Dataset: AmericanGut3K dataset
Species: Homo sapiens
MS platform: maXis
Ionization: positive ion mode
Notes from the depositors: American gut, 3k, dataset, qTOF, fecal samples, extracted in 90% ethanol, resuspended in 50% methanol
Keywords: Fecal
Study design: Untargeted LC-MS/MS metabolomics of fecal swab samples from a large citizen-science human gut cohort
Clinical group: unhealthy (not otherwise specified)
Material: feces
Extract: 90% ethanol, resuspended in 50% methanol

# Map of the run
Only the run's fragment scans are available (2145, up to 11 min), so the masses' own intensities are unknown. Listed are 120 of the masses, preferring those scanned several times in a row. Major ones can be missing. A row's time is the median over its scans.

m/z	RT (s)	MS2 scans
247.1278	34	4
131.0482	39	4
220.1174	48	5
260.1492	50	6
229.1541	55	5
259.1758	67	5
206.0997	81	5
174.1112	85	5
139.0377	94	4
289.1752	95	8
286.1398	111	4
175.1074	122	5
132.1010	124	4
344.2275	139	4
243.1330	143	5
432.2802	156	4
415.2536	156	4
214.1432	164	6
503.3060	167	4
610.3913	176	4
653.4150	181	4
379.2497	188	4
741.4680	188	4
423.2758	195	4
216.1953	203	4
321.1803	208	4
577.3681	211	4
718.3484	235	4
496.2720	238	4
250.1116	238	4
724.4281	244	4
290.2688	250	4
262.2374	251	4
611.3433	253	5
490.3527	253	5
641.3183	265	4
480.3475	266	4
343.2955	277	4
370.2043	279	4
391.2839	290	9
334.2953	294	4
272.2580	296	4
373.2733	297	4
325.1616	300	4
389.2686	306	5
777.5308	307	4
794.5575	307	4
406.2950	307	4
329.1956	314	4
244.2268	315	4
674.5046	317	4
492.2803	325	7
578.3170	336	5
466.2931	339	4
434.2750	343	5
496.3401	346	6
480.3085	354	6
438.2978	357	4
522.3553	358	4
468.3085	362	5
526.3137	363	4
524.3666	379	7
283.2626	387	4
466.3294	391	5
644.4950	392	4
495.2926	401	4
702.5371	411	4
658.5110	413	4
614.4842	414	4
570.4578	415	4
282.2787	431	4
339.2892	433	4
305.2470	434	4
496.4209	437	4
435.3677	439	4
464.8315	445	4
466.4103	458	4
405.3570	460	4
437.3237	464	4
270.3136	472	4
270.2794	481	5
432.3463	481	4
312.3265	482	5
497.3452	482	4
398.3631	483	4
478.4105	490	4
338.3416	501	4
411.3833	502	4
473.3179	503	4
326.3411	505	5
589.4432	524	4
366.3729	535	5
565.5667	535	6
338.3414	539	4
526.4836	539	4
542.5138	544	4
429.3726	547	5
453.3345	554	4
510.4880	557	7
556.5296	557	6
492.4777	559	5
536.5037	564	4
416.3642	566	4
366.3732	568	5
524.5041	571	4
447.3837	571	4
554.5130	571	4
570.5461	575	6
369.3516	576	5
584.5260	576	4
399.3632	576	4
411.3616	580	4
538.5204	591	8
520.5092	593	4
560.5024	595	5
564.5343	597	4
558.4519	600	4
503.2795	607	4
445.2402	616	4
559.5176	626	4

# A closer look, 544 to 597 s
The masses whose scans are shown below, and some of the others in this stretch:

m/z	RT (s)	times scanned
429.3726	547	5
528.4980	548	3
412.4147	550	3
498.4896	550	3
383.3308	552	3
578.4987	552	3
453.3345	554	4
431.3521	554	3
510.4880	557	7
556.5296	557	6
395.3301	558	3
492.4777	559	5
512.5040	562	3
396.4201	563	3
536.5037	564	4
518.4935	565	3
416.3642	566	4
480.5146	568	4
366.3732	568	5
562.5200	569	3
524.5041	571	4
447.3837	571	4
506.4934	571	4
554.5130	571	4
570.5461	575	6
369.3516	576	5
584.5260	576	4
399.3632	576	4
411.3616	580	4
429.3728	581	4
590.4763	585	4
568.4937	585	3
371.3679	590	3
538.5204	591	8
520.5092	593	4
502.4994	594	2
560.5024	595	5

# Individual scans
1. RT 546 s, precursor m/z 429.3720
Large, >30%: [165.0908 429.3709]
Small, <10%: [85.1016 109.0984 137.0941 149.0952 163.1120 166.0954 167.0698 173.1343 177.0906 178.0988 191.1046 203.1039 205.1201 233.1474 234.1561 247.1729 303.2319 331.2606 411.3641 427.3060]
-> Ion C29H49O2+, likely [M+H]+ of C29H48O2; structure open. Class: Prenol lipids.
Peak formulas, by exact mass:
  429.3709: C29H49O2+ (precursor)
  331.2606: C22H35O2+ (loss of C7H14)
  303.2319: C20H31O2+
  205.1201: C13H17O2+
  191.1046: C12H15O2+
  177.0906: C11H13O2+
  165.0908: C10H13O2+
  149.0952: C10H13O+
  137.0941: C9H13O+
  85.1016: C6H13+

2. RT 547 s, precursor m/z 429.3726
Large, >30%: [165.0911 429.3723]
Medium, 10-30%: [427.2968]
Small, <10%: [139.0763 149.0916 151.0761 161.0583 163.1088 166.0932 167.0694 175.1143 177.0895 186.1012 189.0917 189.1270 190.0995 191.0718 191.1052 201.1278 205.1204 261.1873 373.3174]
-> The ion is C29H49O2+.

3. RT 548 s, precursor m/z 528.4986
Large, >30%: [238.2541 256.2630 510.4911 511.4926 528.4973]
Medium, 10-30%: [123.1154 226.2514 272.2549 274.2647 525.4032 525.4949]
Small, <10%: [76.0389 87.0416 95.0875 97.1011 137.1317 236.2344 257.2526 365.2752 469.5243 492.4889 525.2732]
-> The ion is C32H66NO4+.

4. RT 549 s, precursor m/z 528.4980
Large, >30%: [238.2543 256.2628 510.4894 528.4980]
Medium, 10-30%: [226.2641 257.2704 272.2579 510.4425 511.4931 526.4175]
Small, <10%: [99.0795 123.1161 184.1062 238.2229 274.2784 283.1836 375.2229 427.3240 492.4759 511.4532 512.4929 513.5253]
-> The ion is C32H66NO4+.

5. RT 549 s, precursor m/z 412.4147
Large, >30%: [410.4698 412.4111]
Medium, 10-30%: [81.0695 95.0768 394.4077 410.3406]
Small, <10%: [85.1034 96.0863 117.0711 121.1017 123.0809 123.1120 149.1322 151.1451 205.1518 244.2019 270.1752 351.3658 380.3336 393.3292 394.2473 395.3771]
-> Tentative composition C26H54NO2+.

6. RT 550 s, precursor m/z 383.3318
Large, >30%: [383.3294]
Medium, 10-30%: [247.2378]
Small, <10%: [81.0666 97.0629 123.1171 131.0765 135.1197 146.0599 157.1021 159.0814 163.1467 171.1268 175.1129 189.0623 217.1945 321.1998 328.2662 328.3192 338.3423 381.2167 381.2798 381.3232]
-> The ion is C27H43O+. This scan alone may not settle the call.

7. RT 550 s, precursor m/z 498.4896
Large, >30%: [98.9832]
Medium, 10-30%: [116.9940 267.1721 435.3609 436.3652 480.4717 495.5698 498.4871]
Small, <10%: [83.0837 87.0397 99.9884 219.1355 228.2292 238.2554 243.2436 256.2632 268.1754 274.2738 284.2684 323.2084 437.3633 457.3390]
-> The ion is C31H64NO3+. This scan alone may not settle the call. Some main peaks are unassigned, so the spectrum may be mixed.

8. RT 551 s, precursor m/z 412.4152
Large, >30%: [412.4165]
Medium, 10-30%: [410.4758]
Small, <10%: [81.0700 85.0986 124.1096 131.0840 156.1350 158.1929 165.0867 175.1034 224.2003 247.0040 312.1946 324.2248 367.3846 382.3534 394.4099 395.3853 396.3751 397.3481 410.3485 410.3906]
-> Precursor loses NH3 to 395.3853. Fragments with one fitting formula: 81.0700 C6H9+.

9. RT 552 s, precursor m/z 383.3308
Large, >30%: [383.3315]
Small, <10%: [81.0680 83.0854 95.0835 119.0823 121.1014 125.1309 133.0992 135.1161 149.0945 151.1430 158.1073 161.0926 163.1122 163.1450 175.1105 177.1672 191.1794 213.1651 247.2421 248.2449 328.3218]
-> The ion is C27H43O+.

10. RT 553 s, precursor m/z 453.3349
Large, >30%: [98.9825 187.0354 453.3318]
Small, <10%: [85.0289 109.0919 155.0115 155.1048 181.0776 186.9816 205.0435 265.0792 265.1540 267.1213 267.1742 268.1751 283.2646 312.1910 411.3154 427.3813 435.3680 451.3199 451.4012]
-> The ion is C30H45O3+. This scan alone may not settle the call. Some main peaks are unassigned, so the spectrum may be mixed.

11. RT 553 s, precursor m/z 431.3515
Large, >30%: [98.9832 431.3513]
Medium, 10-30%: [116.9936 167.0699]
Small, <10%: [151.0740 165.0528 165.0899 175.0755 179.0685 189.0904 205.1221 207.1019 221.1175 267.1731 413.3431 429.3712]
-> Tentative composition C28H47O3+. This scan alone may not settle the call. Some main peaks are unassigned, so the spectrum may be mixed.

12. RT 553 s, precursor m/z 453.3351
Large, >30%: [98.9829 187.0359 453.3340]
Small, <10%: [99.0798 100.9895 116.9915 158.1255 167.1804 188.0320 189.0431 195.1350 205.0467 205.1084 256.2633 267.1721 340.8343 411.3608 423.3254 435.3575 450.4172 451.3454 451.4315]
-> The ion is C30H45O3+. This scan alone may not settle the call. Some main peaks are unassigned, so the spectrum may be mixed.

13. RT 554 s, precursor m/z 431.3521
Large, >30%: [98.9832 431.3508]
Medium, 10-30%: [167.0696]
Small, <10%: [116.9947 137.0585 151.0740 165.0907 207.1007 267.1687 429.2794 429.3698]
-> Tentative composition C28H47O3+. This scan alone may not settle the call. Some main peaks are unassigned, so the spectrum may be mixed.

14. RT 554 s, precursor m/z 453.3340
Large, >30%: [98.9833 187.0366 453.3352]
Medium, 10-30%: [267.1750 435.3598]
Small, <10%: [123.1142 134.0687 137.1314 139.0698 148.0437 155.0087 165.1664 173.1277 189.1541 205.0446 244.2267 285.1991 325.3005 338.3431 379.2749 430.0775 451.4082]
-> The ion is C30H45O3+. This scan alone may not settle the call.
Peak formulas, by exact mass:
  453.3352: C30H45O3+ (precursor)
  187.0366: C11H7O3+

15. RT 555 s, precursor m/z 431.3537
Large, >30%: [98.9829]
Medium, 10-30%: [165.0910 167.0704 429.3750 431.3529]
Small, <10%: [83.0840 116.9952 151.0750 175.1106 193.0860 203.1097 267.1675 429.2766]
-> Tentative composition C28H47O3+. This scan alone may not settle the call. Some main peaks are unassigned, so the spectrum may be mixed.

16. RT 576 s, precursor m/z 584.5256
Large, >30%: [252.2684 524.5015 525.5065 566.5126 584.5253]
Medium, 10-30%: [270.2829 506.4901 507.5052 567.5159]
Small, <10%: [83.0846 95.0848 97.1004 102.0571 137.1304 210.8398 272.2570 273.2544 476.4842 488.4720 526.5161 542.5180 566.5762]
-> Ion C35H70NO5+, likely [M+H]+ of C35H69NO5; structure open.
Peak formulas, by exact mass:
  584.5253: C35H70NO5+ (precursor)
  566.5126: C35H68NO4+ (loss of H2O)
  526.5161: C33H68NO3+ (loss of C2H2O2)
  524.5015: C33H66NO3+ (loss of C2H4O2)
  506.4901: C33H64NO2+ (loss of C2H6O3)
  273.2544: C20H33+
  272.2570: C16H34NO2+
  252.2684: C17H34N+
  97.1004: C7H13+
  95.0848: C7H11+
  83.0846: C6H11+

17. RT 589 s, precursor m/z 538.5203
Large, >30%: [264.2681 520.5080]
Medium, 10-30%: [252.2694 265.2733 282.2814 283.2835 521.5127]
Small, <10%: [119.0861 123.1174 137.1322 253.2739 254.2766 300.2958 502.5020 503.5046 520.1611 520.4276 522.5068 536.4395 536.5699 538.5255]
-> [M+H]+ of Cer 18:1;O2/16:0, C34H67NO3; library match, given at the level the spectrum supports. Class: ceramide.
Peak formulas, by exact mass:
  520.5080: C34H66NO2+ (loss of H2O)
  264.2681: C18H34N+

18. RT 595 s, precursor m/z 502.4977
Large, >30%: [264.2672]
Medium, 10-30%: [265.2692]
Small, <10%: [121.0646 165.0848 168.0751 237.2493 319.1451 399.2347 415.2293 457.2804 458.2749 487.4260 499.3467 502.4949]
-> Elutes with scan 17, and the two masses fit one molecule, C34H67NO3, as [M+H]+ there and [M+H-2H2O]+ here. That would make the ion C34H64NO+.
Peak formulas, by exact mass:
  502.4949: C34H64NO+ (precursor)
  264.2672: C18H34N+

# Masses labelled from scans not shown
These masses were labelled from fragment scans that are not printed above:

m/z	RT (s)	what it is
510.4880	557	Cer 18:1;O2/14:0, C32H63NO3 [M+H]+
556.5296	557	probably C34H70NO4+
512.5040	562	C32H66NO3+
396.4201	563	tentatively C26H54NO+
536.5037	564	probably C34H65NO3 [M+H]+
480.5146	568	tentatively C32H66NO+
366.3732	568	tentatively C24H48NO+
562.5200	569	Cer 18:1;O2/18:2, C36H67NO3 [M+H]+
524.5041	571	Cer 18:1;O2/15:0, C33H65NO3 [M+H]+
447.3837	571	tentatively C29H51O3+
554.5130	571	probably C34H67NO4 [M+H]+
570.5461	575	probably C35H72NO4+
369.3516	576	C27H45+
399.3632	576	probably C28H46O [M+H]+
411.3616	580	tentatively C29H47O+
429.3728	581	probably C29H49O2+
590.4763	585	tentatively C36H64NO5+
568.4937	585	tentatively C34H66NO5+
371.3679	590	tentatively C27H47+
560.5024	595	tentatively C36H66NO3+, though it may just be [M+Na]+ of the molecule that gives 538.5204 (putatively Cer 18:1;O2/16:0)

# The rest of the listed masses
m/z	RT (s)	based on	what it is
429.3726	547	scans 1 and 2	probably C29H48O2 [M+H]+
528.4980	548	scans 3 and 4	probably C32H66NO4+
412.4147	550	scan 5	tentatively C26H54NO2+
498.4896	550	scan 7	probably C31H64NO3+ (the spectrum may be mixed)
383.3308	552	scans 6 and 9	probably C27H43O+
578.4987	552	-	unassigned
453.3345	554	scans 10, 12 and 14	probably C30H45O3+ (the spectrum may be mixed)
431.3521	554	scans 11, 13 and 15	tentatively C28H47O3+ (the spectrum may be mixed)
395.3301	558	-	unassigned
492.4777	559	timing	probably [M+H-H2O]+ of the molecule that gives 510.4880 (Cer 18:1;O2/14:0)
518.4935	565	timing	probably [M+H-H2O]+ of the molecule that gives 536.5037 (C34H65NO3)
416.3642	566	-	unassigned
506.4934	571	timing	probably [M+H-H2O]+ of the molecule that gives 524.5041 (Cer 18:1;O2/15:0)
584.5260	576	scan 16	probably C35H69NO5 [M+H]+
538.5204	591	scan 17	putatively Cer 18:1;O2/16:0, C34H67NO3 [M+H]+
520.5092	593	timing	probably [M+H-H2O]+ of the molecule that gives 538.5204 (putatively Cer 18:1;O2/16:0)
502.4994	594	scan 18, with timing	probably [M+H-2H2O]+ of the molecule that gives 538.5204 (putatively Cer 18:1;O2/16:0)

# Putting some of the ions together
- At 557 s, 2 masses probably come from one molecule, Cer 18:1;O2/14:0 (C32H63NO3): 510.4880 [M+H]+ and 492.4777 [M+H-H2O]+.
- At 564 s, 2 masses probably come from one molecule, C34H65NO3: 536.5037 [M+H]+ and 518.4935 [M+H-H2O]+.
- At 571 s, 2 masses probably come from one molecule, Cer 18:1;O2/15:0 (C33H65NO3): 524.5041 [M+H]+ and 506.4934 [M+H-H2O]+.
- At 591 s, 3 masses probably come from one molecule, putatively Cer 18:1;O2/16:0 (C34H67NO3): 538.5204 [M+H]+, 520.5092 [M+H-H2O]+ and 502.4994 [M+H-2H2O]+.